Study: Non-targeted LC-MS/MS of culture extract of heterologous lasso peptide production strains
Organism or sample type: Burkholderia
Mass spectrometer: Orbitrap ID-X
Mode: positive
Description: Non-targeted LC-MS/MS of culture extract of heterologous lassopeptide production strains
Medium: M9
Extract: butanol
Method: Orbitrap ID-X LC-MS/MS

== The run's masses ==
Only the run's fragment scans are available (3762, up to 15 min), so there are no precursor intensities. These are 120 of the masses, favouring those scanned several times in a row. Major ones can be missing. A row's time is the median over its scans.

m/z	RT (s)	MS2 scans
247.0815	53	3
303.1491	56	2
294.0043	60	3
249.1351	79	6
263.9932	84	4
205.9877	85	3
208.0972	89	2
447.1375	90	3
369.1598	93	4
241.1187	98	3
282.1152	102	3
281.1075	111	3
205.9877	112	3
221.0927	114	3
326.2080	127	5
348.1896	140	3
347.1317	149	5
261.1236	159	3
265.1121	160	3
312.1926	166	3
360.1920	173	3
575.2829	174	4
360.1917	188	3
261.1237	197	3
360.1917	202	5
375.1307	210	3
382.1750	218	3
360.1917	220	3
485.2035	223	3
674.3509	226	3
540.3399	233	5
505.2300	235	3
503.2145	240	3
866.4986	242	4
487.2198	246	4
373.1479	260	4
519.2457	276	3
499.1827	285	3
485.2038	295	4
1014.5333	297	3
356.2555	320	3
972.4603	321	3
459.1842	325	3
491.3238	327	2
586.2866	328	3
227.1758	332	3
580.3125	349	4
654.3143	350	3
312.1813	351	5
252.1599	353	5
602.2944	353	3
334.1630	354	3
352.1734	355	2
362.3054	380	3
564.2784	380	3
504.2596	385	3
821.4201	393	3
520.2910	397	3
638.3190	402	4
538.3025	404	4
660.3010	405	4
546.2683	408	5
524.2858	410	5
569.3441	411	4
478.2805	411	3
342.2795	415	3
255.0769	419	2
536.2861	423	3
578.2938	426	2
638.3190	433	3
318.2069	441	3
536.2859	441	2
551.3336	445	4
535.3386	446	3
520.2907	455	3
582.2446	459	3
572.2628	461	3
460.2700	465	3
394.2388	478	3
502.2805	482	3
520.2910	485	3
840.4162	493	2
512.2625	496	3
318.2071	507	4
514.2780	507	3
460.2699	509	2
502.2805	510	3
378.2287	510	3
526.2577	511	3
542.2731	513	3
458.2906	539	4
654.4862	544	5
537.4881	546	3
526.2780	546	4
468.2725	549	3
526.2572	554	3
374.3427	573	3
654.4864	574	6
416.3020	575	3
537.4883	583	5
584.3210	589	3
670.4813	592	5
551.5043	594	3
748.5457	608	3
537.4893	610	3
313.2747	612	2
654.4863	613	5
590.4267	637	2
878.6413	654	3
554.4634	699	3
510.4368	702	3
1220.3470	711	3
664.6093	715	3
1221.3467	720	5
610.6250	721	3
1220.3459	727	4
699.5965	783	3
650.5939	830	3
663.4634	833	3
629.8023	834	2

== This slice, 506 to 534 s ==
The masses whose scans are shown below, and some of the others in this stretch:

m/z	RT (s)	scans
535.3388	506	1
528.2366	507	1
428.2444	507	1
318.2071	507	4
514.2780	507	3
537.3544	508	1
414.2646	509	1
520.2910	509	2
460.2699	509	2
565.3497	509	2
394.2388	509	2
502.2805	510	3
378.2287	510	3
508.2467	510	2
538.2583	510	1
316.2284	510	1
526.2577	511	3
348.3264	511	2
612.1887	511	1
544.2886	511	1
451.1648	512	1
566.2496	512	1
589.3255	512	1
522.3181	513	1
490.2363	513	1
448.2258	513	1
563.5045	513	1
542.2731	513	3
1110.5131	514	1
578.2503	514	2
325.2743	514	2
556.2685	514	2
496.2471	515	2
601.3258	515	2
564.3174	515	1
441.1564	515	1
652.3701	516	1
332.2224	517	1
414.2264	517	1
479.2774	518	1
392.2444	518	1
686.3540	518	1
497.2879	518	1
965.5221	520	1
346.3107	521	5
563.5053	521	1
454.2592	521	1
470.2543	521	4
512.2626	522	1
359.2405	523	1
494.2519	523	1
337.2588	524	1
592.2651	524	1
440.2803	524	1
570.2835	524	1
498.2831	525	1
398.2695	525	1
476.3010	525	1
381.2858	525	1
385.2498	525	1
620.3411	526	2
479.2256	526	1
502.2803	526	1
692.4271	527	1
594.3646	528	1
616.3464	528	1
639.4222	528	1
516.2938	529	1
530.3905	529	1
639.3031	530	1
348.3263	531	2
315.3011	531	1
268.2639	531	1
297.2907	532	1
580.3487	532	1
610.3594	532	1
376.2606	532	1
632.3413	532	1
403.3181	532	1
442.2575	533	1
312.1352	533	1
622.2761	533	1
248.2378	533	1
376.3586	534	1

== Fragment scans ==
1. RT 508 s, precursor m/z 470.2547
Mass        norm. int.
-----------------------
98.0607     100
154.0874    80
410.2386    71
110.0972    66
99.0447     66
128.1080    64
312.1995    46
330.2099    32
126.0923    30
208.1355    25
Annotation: The ion is C27H36NO6+. This scan alone may not settle the call.

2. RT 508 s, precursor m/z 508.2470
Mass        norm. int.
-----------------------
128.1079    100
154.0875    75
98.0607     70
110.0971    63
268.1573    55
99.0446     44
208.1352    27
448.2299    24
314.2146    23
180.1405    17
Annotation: Best ion formula, uncertain: C27H39ClNO6+. Another ion of the same compound would help confirm this.
Annotated peaks:
- 98.0607: C5H8NO+
- 99.0446: C5H7O2+
- 110.0971: C7H12N+
- 128.1079: C7H14NO+

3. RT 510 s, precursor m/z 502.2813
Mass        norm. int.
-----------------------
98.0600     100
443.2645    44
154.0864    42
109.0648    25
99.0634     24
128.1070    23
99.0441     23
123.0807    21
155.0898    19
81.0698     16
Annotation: Best ion formula, uncertain: C28H40NO7+. Another ion of the same compound would help confirm this.
Annotated peaks:
- 81.0698: C6H9+
- 98.0600: C5H8NO+
- 99.0441: C5H7O2+
- 109.0648: C7H9O+
- 123.0807: C8H11O+
- 128.1070: C7H14NO+
- 154.0864: C8H12NO2+

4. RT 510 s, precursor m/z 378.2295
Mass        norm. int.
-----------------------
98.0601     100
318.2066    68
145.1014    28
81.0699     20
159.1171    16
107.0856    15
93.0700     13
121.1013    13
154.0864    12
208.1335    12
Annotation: C21H32NO5+; most likely C21H31NO5 as [M+H]+. No structure assigned.
Candidates for C21H31NO5 [M+H]+, with the chance of each:
- 18% CC(=O)OC(C)C=CC(=O)NC1CC(C)C(CC=C(C)C=CC=O)OC1C (in silico)
- 82% other
Annotated peaks:
- 81.0699: C6H9+
- 93.0700: C7H9+
- 98.0601: C5H8NO+
- 107.0856: C8H11+
- 121.1013: C9H13+
- 145.1014: C11H13+
- 154.0864: C8H12NO2+
- 159.1171: C12H15+
- 208.1335: C12H18NO2+ loss of C9H14O3
- 318.2066: C19H28NO3+ loss of C2H4O2

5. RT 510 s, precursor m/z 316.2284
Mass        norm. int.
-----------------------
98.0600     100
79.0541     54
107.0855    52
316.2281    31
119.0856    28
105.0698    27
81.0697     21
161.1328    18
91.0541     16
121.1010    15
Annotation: C20H30NO2+; most likely C20H29NO2 as [M+H]+. No structure assigned.
Annotated peaks:
- 79.0541: C6H7+
- 81.0697: C6H9+
- 91.0541: C7H7+
- 98.0600: C5H8NO+
- 105.0698: C8H9+
- 107.0855: C8H11+
- 119.0856: C9H11+ loss of C11H19NO2
- 121.1010: C9H13+ loss of C11H17NO2
- 161.1328: C12H17+ loss of C8H13NO2
- 316.2281: C20H30NO2+ precursor

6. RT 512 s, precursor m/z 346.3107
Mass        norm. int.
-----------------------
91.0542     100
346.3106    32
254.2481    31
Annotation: C23H40NO+; most likely C23H40NO as [M]+. No structure assigned. Likely class: Benzene and substituted derivatives.
Candidates for C23H40NO [M]+, with the chance of each:
- 6% CC(=O)CCCCCCCCCCCC[N+](C)(C)Cc1ccccc1
- 4% CCCCCCCCCCCC(=O)CC[N+](C)(C)Cc1ccccc1 (in silico)
- 3% CCCCCCCCC(=O)CCCCC[N+](C)(C)Cc1ccccc1 (in silico)
- 87% other
Annotated peaks:
- 91.0542: C7H7+
- 254.2481: C16H32NO+ loss of C7H8
- 346.3106: C23H40NO+ precursor

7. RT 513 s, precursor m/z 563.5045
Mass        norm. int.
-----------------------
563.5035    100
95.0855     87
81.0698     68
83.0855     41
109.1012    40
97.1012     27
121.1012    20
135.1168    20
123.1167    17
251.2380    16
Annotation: The ion is C36H67O4+.
Annotated peaks:
- 81.0698: C6H9+
- 83.0855: C6H11+
- 95.0855: C7H11+
- 97.1012: C7H13+
- 109.1012: C8H13+
- 121.1012: C9H13+
- 123.1167: C9H15+
- 135.1168: C10H15+
- 251.2380: C17H31O+
- 563.5035: C36H67O4+ precursor

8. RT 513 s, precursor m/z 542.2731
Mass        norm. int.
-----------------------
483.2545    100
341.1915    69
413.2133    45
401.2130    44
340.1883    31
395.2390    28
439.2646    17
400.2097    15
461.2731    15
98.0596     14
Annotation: Best ion formula, uncertain: C28H41NNaO8+.

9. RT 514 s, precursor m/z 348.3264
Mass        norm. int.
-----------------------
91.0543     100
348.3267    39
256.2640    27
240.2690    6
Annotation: The ion is C23H42NO+. Likely class: Benzene and substituted derivatives.
Annotated peaks:
- 91.0543: C7H7+
- 240.2690: C16H34N+ loss of C7H8O
- 256.2640: C16H34NO+ loss of C7H8
- 348.3267: C23H42NO+ precursor

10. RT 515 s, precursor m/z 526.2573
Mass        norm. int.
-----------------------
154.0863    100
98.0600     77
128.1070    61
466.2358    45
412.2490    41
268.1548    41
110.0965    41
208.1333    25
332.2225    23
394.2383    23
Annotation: C27H41ClNO7+; most likely C27H40ClNO7 as [M+H]+. No structure assigned.
Candidates for C27H42ClNO8 [M+H-H2O]+, with the chance of each:
- 10% CC(=O)OC(C)C=CC(=O)NC1CC(C)C(CC=C(C)C=CC2OC(C)(O)CC(O)(CCl)C2O)OC1C
- 90% other
Annotated peaks:
- 98.0600: C5H8NO+
- 110.0965: C7H12N+
- 128.1070: C7H14NO+
- 154.0863: C8H12NO2+
- 208.1333: C12H18NO2+
- 268.1548: C14H22NO4+
- 332.2225: C20H30NO3+ loss of C7H11ClO4
- 394.2383: C25H32NO3+
- 412.2490: C25H34NO4+
- 466.2358: C25H37ClNO5+ loss of C2H4O2

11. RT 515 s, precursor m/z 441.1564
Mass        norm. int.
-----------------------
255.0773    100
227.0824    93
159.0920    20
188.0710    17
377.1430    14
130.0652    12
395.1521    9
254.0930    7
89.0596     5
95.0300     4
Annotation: Best ion formula, uncertain: C25H21N4O4+.
Annotated peaks:
- 130.0652: C9H8N+
- 159.0920: C10H11N2+
- 188.0710: C11H10NO2+
- 227.0824: C13H11N2O2+
- 254.0930: C14H12N3O2+ loss of C11H9NO2
- 255.0773: C14H11N2O3+ loss of C11H10N2O

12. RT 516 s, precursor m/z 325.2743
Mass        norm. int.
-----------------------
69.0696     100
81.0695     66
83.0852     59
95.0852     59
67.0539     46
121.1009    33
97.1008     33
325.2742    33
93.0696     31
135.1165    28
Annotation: The ion is C20H37O3+.
Annotated peaks:
- 67.0539: C5H7+
- 69.0696: C5H9+
- 81.0695: C6H9+
- 83.0852: C6H11+
- 93.0696: C7H9+
- 95.0852: C7H11+
- 97.1008: C7H13+
- 121.1009: C9H13+
- 135.1165: C10H15+ loss of C10H22O3
- 325.2742: C20H37O3+ precursor

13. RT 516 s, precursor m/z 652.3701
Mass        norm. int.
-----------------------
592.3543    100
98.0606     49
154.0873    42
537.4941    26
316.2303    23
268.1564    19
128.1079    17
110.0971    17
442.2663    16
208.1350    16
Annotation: Fragments with one fitting formula: 98.0606 C5H8NO+.

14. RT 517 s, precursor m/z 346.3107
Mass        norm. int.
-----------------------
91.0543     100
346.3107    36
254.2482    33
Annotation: C23H40NO+; most likely C23H40NO as [M]+. No structure assigned.
Candidates for C23H40NO [M]+, with the chance of each:
- 6% CC(=O)CCCCCCCCCCCC[N+](C)(C)Cc1ccccc1
- 4% CCCCCCCCCCCC(=O)CC[N+](C)(C)Cc1ccccc1 (in silico)
- 3% CCCCCCCCC(=O)CCCCC[N+](C)(C)Cc1ccccc1 (in silico)
- 87% other
Annotated peaks:
- 91.0543: C7H7+
- 254.2482: C16H32NO+ loss of C7H8
- 346.3107: C23H40NO+ precursor

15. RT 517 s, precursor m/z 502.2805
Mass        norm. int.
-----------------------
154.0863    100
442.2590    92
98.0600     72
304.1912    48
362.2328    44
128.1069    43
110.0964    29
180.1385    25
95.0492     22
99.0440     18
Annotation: C28H40NO7+; most likely C28H41NO8 as [M+H-H2O]+. No structure assigned.
Candidates for C28H41NO8 [M+H-H2O]+, with the chance of each:
- 19% Thailanstatin D, CC(=O)OC(C)C=CC(=O)NC1CC(C)C(CC=C(C)C=CC2CC3(CO3)CC(CC(=O)O)O2)OC1C
- 7% CC(=O)OC(C)C=CC(=O)NC1CC(C)C(CC=C(C)C=CC2OC(CC=O)CC3(CO3)C2O)OC1C
- 6% Spliceostatin D, C=C1CC(CC(=O)O)OC(C=CC(C)=CCC2OC(C)C(NC(=O)C=CC(C)OC(C)=O)CC2C)C1O
- 68% other
Annotated peaks:
- 95.0492: C6H7O+
- 98.0600: C5H8NO+
- 99.0440: C5H7O2+
- 110.0964: C7H12N+
- 128.1069: C7H14NO+
- 154.0863: C8H12NO2+
- 180.1385: C11H18NO+
- 304.1912: C18H26NO3+ loss of C10H14O4
- 362.2328: C21H32NO4+ loss of C7H8O3
- 442.2590: C26H36NO5+ loss of C2H4O2

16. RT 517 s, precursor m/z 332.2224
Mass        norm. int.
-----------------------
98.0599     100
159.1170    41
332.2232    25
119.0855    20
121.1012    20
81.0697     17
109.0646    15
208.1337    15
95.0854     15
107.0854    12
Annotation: The ion is C20H30NO3+. Possibly formed in the source.
Annotated peaks:
- 81.0697: C6H9+
- 95.0854: C7H11+
- 98.0599: C5H8NO+
- 107.0854: C8H11+
- 109.0646: C7H9O+
- 119.0855: C9H11+
- 121.1012: C9H13+
- 159.1170: C12H15+ loss of C8H15NO3
- 208.1337: C12H18NO2+ loss of C8H12O
- 332.2232: C20H30NO3+ precursor

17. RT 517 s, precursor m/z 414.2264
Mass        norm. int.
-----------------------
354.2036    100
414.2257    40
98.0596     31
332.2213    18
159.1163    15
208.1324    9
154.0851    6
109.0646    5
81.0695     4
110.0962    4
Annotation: C22H33NNaO5+; most likely C22H33NO5 as [M+Na]+. No structure assigned.
Annotated peaks:
- 81.0695: C6H9+
- 98.0596: C5H8NO+
- 109.0646: C7H9O+
- 159.1163: C12H15+
- 208.1324: C12H18NO2+
- 332.2213: C20H30NO3+ loss of C2H3NaO2
- 354.2036: C20H29NNaO3+ loss of C2H4O2
- 414.2257: C22H33NNaO5+ precursor

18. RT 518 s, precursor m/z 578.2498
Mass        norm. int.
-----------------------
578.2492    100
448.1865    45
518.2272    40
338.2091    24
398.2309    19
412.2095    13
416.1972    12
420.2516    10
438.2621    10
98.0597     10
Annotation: Tentatively Spliceostatin F, CC(=O)OC(C)C=CC(=O)NC1CC(C)C(CC=C(C)C=CC2CC(O)(CCl)CC(CC(=O)O)O2)OC1C or a related isomer (C28H42ClNO8, [M+Na]+).
Candidates for C28H42ClNO8 [M+Na]+, with the chance of each:
- 41% Spliceostatin F, CC(=O)OC(C)C=CC(=O)NC1CC(C)C(CC=C(C)C=CC2CC(O)(CCl)CC(CC(=O)O)O2)OC1C
- 59% other
Annotated peaks:
- 98.0597: C5H8NO+
- 416.1972: C22H32ClNNaO3+ loss of C6H10O5
- 438.2621: C25H37NNaO4+ loss of C3H5ClO4
- 448.1865: C22H32ClNNaO5+ loss of C6H10O3
- 518.2272: C26H38ClNNaO6+ loss of C2H4O2
- 578.2492: C28H42ClNNaO8+ precursor

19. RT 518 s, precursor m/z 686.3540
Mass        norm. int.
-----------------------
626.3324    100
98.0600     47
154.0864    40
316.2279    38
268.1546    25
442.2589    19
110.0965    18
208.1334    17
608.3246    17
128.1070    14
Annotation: Mass differences fit C2H4O2 to 626.3324. Fragments with one fitting formula: 154.0864 C8H12NO2+, 128.1070 C7H14NO+, 110.0965 C7H12N+, 98.0600 C5H8NO+. Tentative formulas, best first: C37H52NO11+ 0.40.

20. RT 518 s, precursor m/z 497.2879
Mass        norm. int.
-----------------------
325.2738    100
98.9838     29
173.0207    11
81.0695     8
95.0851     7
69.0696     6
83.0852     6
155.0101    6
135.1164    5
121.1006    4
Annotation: C23H46O9P+; most likely C23H45O9P as [M+H]+. No structure assigned.
Annotated peaks:
- 69.0696: C5H9+
- 81.0695: C6H9+
- 83.0852: C6H11+
- 95.0851: C7H11+
- 98.9838: H4O4P+
- 121.1006: C9H13+
- 135.1164: C10H15+
- 155.0101: C3H8O5P+
- 173.0207: C3H10O6P+
- 325.2738: C20H37O3+ loss of C3H9O6P

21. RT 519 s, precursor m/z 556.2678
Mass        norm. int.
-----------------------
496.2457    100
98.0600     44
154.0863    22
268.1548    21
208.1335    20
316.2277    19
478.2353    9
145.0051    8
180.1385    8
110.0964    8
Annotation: Elutes with scan 18, and the two masses fit one molecule, C28H42ClNO8, as [M+Na]+ there and [M+H]+ here. That would make the ion C28H43ClNO8+.
Candidates for C28H42ClNO8 [M+H]+, with the chance of each:
- 18% Spliceostatin F, CC(=O)OC(C)C=CC(=O)NC1CC(C)C(CC=C(C)C=CC2CC(O)(CCl)CC(CC(=O)O)O2)OC1C
- 82% other
Annotated peaks:
- 98.0600: C5H8NO+
- 110.0964: C7H12N+
- 145.0051: C6H6ClO2+
- 154.0863: C8H12NO2+
- 180.1385: C11H18NO+
- 208.1335: C12H18NO2+
- 268.1548: C14H22NO4+
- 316.2277: C20H30NO2+
- 478.2353: C26H37ClNO5+ loss of C2H6O3
- 496.2457: C26H39ClNO6+ loss of C2H4O2

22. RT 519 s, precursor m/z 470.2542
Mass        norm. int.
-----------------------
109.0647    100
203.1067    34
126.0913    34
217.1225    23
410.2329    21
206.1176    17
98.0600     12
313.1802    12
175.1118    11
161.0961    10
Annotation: The ion is C27H36NO6+.
Annotated peaks:
- 98.0600: C5H8NO+
- 109.0647: C7H9O+
- 126.0913: C7H12NO+
- 161.0961: C11H13O+
- 175.1118: C12H15O+
- 203.1067: C13H15O2+
- 206.1176: C12H16NO2+
- 217.1225: C14H17O2+
- 313.1802: C20H25O3+ loss of C7H11NO3
- 410.2329: C25H32NO4+ loss of C2H4O2

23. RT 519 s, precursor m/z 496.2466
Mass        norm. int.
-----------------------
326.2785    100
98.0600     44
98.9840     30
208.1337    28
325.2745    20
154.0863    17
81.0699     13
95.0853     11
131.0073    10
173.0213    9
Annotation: Fragments with one fitting formula: 154.0863 C8H12NO2+, 98.0600 C5H8NO+, 95.0853 C7H11+, 81.0699 C6H9+.

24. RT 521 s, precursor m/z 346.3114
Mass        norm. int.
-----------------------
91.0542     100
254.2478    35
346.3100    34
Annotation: C23H40NO+; most likely C23H40NO as [M]+. No structure assigned.
Candidates for C23H40NO [M]+, with the chance of each:
- 6% CC(=O)CCCCCCCCCCCC[N+](C)(C)Cc1ccccc1
- 4% CCCCCCCCCCCC(=O)CC[N+](C)(C)Cc1ccccc1 (in silico)
- 3% CCCCCCCCC(=O)CCCCC[N+](C)(C)Cc1ccccc1 (in silico)
- 87% other
Annotated peaks:
- 91.0542: C7H7+
- 254.2478: C16H32NO+ loss of C7H8
- 346.3100: C23H40NO+ precursor

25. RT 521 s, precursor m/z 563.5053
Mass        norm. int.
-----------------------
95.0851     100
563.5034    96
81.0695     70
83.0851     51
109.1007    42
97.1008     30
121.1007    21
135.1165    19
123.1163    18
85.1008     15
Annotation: C36H67O4+; most likely C36H68O5 as [M+H-H2O]+. No structure assigned.
Annotated peaks:
- 81.0695: C6H9+
- 83.0851: C6H11+
- 85.1008: C6H13+
- 95.0851: C7H11+
- 97.1008: C7H13+
- 109.1007: C8H13+
- 121.1007: C9H13+
- 123.1163: C9H15+
- 135.1165: C10H15+
- 563.5034: C36H67O4+ precursor

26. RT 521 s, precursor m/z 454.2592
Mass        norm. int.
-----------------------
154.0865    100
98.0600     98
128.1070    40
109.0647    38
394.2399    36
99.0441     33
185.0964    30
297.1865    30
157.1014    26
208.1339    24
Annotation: The ion is C27H36NO5+.
Annotated peaks:
- 98.0600: C5H8NO+
- 99.0441: C5H7O2+
- 109.0647: C7H9O+
- 128.1070: C7H14NO+
- 154.0865: C8H12NO2+
- 157.1014: C12H13+
- 185.0964: C13H13O+
- 208.1339: C12H18NO2+

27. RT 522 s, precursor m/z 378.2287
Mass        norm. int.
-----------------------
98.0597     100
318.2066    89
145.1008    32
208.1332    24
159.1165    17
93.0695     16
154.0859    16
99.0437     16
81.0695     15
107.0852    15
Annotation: The ion is C21H32NO5+.
Annotated peaks:
- 81.0695: C6H9+
- 93.0695: C7H9+
- 98.0597: C5H8NO+
- 99.0437: C5H7O2+
- 107.0852: C8H11+
- 145.1008: C11H13+
- 154.0859: C8H12NO2+
- 159.1165: C12H15+
- 208.1332: C12H18NO2+ loss of C9H14O3
- 318.2066: C19H28NO3+ loss of C2H4O2

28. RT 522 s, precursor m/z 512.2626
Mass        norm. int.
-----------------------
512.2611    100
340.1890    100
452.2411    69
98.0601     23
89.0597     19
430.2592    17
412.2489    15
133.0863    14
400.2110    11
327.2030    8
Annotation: The ion is C27H39NNaO7+.
Annotated peaks:
- 98.0601: C5H8NO+
- 340.1890: C19H27NNaO3+ loss of C8H12O4
- 412.2489: C25H34NO4+ loss of C2H5NaO3
- 430.2592: C25H36NO5+ loss of C2H3NaO2
- 452.2411: C25H35NNaO5+ loss of C2H4O2
- 512.2611: C27H39NNaO7+ precursor

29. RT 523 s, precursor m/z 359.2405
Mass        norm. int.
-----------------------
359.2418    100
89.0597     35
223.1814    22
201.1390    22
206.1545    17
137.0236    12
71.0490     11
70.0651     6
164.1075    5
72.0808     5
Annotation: Fragments with one fitting formula: 164.1075 C10H14NO+, 89.0597 C4H9O2+, 72.0808 C4H10N+, 71.0490 C4H7O+, 70.0651 C4H8N+.

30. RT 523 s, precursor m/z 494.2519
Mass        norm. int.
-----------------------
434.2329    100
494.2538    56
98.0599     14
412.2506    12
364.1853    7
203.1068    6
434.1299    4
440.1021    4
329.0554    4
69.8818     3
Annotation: The ion is C27H37NNaO6+. Another ion of the same compound would help confirm this.
Annotated peaks:
- 98.0599: C5H8NO+
- 203.1068: C13H15O2+
- 434.2329: C27H32NO4+
- 494.2538: C27H37NNaO6+ precursor

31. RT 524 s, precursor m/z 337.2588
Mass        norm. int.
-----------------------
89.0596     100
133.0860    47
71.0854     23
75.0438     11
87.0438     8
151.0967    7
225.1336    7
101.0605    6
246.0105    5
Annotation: C17H37O6+; most likely C17H36O6 as [M+H]+. No structure assigned.
Candidates for C17H36O6 [M+H]+, with the chance of each:
- 12% CCCCC(CC)COCC(O)COCCOCCOCCO (in silico)
- 6% CCCCCCCCOCC(O)COCCOCCOCCO (in silico)
- 82% other
Annotated peaks:
- 71.0854: C5H11+
- 75.0438: C3H7O2+
- 87.0438: C4H7O2+
- 89.0596: C4H9O2+
- 101.0605: C5H9O2+
- 133.0860: C6H13O3+
- 151.0967: C6H15O4+ loss of C11H22O2
- 225.1336: C9H21O6+ loss of C8H16

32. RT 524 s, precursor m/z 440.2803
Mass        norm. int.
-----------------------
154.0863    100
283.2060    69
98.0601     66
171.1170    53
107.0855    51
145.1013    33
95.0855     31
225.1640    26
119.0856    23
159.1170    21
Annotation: The ion is C27H38NO4+.
Annotated peaks:
- 95.0855: C7H11+
- 98.0601: C5H8NO+
- 107.0855: C8H11+
- 119.0856: C9H11+
- 145.1013: C11H13+
- 154.0863: C8H12NO2+
- 159.1170: C12H15+
- 171.1170: C13H15+
- 225.1640: C17H21+
- 283.2060: C20H27O+ loss of C7H11NO3

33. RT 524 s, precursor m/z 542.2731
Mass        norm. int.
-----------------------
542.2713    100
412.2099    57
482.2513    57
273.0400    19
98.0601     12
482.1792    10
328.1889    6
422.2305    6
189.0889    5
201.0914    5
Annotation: C28H41NNaO8+; most likely C28H41NO8 as [M+Na]+. No structure assigned.
Annotated peaks:
- 98.0601: C5H8NO+
- 189.0889: C10H14NaO2+
- 201.0914: C13H13O2+
- 273.0400: C14H9O6+
- 328.1889: C18H27NNaO3+
- 412.2099: C22H31NNaO5+ loss of C6H10O3
- 422.2305: C24H33NNaO4+ loss of C4H8O4
- 482.2513: C26H37NNaO6+ loss of C2H4O2
- 542.2713: C28H41NNaO8+ precursor

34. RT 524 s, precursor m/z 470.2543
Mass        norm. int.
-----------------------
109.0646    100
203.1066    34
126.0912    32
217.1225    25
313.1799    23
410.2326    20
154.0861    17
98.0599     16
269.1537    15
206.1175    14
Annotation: The ion is C27H36NO6+.
Annotated peaks:
- 98.0599: C5H8NO+
- 109.0646: C7H9O+
- 126.0912: C7H12NO+
- 154.0861: C8H12NO2+
- 203.1066: C13H15O2+
- 206.1175: C12H16NO2+
- 217.1225: C14H17O2+
- 269.1537: C18H21O2+
- 313.1799: C20H25O3+ loss of C7H11NO3
- 410.2326: C25H32NO4+ loss of C2H4O2

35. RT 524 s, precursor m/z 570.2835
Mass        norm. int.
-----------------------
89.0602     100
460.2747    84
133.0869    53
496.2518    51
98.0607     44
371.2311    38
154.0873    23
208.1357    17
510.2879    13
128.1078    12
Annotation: Fragments with one fitting formula: 98.0607 C5H8NO+, 89.0602 C4H9O2+.

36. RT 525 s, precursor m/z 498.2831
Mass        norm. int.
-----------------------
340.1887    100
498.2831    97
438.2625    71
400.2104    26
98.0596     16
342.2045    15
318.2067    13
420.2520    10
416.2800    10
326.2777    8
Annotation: The ion is C27H41NNaO6+.
Annotated peaks:
- 98.0596: C5H8NO+
- 318.2067: C19H28NO3+ loss of C8H13NaO3
- 340.1887: C19H27NNaO3+ loss of C8H14O3
- 342.2045: C19H29NNaO3+ loss of C8H12O3
- 416.2800: C25H38NO4+ loss of C2H3NaO2
- 438.2625: C25H37NNaO4+ loss of C2H4O2
- 498.2831: C27H41NNaO6+ precursor

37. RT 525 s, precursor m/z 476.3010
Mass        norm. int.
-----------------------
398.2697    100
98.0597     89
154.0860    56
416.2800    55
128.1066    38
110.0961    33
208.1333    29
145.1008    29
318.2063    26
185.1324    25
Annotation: Tentatively CC(=O)OC(C)C=CC(=O)NC1CC(C)C(CC=C(C)C=CC2CC3(CCO2)OC3C)OC1C or a related isomer (C27H41NO6, [M+H]+).
Annotated peaks:
- 98.0597: C5H8NO+
- 110.0961: C7H12N+
- 128.1066: C7H14NO+
- 145.1008: C11H13+
- 154.0860: C8H12NO2+
- 185.1324: C14H17+
- 208.1333: C12H18NO2+
- 318.2063: C19H28NO3+ loss of C8H14O3
- 398.2697: C25H36NO3+ loss of C2H6O3
- 416.2800: C25H38NO4+ loss of C2H4O2

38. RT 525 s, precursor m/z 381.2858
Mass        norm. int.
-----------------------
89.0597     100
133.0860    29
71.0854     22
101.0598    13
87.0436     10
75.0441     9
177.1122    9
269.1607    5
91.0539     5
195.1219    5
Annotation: C19H41O7+; most likely C19H40O7 as [M+H]+. No structure assigned. Likely class: Glycerolipids.
Candidates for C19H40O7 [M+H]+, with the chance of each:
- 14% CCCCC(CC)COCC(O)COCCOCCOCCOCCO (in silico)
- 5% CCCCCCCCOCC(O)COCCOCCOCCOCCO (in silico)
- 81% other
Annotated peaks:
- 71.0854: C5H11+
- 75.0441: C3H7O2+
- 87.0436: C4H7O2+
- 89.0597: C4H9O2+
- 91.0539: C7H7+
- 101.0598: C5H9O2+
- 133.0860: C6H13O3+
- 177.1122: C8H17O4+
- 195.1219: C8H19O5+ loss of C11H22O2

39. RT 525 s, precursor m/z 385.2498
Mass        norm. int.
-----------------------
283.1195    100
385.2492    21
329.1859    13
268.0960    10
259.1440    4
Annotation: Mass differences fit C4H8 to 329.1859. Tentative formulas, best first: C23H33N2O3+ 0.64. Top candidate: [M+H]+ of C23H32N2O3. Under C23H33N2O3+: peaks explained: 329.1859 C19H25N2O3+, 259.1440 C15H19N2O2+.

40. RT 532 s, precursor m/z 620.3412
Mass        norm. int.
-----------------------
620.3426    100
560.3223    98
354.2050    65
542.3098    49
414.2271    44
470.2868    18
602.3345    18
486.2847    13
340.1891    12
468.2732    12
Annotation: C31H51NNaO10+; most likely C31H51NO10 as [M+Na]+. No structure assigned.
Annotated peaks:
- 340.1891: C19H27NNaO3+
- 354.2050: C20H29NNaO3+
- 470.2868: C26H41NNaO5+ loss of C5H10O5
- 486.2847: C28H40NO6+
- 560.3223: C31H46NO8+
- 620.3426: C31H51NNaO10+ precursor

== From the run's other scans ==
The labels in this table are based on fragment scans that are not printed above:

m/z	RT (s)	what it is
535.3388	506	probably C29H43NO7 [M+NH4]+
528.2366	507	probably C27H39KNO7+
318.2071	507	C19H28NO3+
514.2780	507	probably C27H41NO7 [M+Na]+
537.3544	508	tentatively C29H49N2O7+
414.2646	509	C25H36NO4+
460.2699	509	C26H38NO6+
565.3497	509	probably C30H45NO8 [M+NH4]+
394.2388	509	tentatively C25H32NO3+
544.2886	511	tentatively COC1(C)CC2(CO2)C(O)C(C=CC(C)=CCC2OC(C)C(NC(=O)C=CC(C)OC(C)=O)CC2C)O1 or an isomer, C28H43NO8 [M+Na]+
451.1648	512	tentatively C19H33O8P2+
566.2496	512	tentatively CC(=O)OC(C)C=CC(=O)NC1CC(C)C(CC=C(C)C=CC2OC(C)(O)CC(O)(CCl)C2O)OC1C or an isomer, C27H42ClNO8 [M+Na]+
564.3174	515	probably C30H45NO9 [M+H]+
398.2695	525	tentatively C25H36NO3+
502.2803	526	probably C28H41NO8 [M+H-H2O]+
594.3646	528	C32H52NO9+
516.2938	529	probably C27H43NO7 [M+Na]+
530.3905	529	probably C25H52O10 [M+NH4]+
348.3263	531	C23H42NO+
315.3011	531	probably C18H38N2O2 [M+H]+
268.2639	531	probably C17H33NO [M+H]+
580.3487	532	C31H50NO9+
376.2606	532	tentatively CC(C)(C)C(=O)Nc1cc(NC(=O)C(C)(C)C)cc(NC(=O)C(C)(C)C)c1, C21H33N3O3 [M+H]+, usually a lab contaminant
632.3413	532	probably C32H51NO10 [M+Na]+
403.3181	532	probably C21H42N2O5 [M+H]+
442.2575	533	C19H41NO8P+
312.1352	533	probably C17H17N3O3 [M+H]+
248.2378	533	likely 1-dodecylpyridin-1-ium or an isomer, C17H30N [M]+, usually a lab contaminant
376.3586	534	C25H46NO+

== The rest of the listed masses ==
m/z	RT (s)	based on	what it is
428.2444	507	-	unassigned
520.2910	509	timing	probably [M+H]+ of the molecule that gives 542.2731 (C28H41NO8)
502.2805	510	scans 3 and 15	probably C28H41NO8 [M+H-H2O]+
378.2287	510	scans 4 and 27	probably C21H31NO5 [M+H]+
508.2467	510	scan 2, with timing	probably [M+H-H2O]+ of the molecule that gives 526.2577 (C27H40ClNO7)
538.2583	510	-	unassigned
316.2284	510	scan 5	probably C20H29NO2 [M+H]+
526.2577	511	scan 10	probably C27H40ClNO7 [M+H]+
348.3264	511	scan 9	C23H42NO+
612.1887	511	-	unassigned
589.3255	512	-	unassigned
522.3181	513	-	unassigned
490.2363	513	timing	probably [M+H-2H2O]+ of the molecule that gives 526.2577 (C27H40ClNO7)
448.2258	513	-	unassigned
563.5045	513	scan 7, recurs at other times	C36H67O4+ (perhaps background, or a peak's tail)
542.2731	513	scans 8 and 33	probably C28H41NO8 [M+Na]+
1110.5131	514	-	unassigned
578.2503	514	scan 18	tentatively Spliceostatin F or an isomer, C28H42ClNO8 [M+Na]+
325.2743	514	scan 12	C20H37O3+
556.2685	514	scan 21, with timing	probably [M+H]+ of the molecule that gives 578.2503 (tentatively Spliceostatin F or an isomer)
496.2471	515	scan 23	unassigned
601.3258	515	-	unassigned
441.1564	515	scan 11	tentatively C25H21N4O4+
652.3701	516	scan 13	unassigned
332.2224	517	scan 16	C20H30NO3+
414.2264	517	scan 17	probably C22H33NO5 [M+Na]+
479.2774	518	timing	probably [M+H-H2O]+ of the molecule that gives 497.2879 (C23H45O9P)
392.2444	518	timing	probably [M+H]+ of the molecule that gives 414.2264 (C22H33NO5)
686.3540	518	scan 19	unassigned
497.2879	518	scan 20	probably C23H45O9P [M+H]+
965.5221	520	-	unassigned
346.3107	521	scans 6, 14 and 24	probably C23H40NO [M]+
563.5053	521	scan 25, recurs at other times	probably C36H68O5 [M+H-H2O]+ (perhaps background, or a peak's tail)
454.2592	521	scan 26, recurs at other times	C27H36NO5+ (perhaps background, or a peak's tail)
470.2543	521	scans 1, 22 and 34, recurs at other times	probably C27H36NO6+ (perhaps background, or a peak's tail)
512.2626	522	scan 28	C27H39NNaO7+
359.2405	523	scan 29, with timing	probably [M+Na]+ of the molecule that gives 337.2588 (C17H36O6)
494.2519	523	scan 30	probably C27H37NNaO6+
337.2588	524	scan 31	probably C17H36O6 [M+H]+
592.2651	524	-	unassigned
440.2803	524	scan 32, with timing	probably [M+H-2H2O]+ of the molecule that gives 476.3010 (C27H41NO6)
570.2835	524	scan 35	unassigned
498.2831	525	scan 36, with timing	probably [M+Na]+ of the molecule that gives 476.3010 (C27H41NO6)
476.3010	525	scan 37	tentatively CC(=O)OC(C)C=CC(=O)NC1CC(C)C(CC=C(C)C=CC2CC3(CCO2)OC3C)OC1C or an isomer, C27H41NO6 [M+H]+
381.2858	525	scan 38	probably C19H40O7 [M+H]+
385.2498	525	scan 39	unassigned
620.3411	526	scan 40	probably C31H51NO10 [M+Na]+
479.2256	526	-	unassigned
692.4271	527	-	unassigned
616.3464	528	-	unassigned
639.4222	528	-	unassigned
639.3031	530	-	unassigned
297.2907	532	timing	probably [M+H-H2O]+ of the molecule that gives 315.3011 (C18H38N2O2)
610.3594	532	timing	probably [M+H]+ of the molecule that gives 632.3413 (C32H51NO10)
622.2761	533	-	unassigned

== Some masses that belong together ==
- At 511 s, 3 masses probably come from one molecule, C27H40ClNO7: 526.2577 [M+H]+, 508.2467 [M+H-H2O]+ and 490.2363 [M+H-2H2O]+.
- At 513 s, 2 masses probably come from one molecule, C28H41NO8: 542.2731 [M+Na]+ and 520.2910 [M+H]+.
- At 514 s, 2 masses probably come from one molecule, tentatively Spliceostatin F or an isomer (C28H42ClNO8): 578.2503 [M+Na]+ and 556.2685 [M+H]+.
- At 517 s, 2 masses probably come from one molecule, C22H33NO5: 414.2264 [M+Na]+ and 392.2444 [M+H]+.
- At 518 s, 2 masses probably come from one molecule, C23H45O9P: 497.2879 [M+H]+ and 479.2774 [M+H-H2O]+.
- At 524 s, 2 masses probably come from one molecule, C17H36O6: 337.2588 [M+H]+ and 359.2405 [M+Na]+.
- At 525 s, 3 masses probably come from one molecule, tentatively CC(=O)OC(C)C=CC(=O)NC1CC(C)C(CC=C(C)C=CC2CC3(CCO2)OC3C)OC1C or an isomer (C27H41NO6): 476.3010 [M+H]+, 498.2831 [M+Na]+ and 440.2803 [M+H-2H2O]+.
- At 531 s, 2 masses probably come from one molecule, C18H38N2O2: 315.3011 [M+H]+ and 297.2907 [M+H-H2O]+.
- At 532 s, 2 masses probably come from one molecule, C32H51NO10: 632.3413 [M+Na]+ and 610.3594 [M+H]+.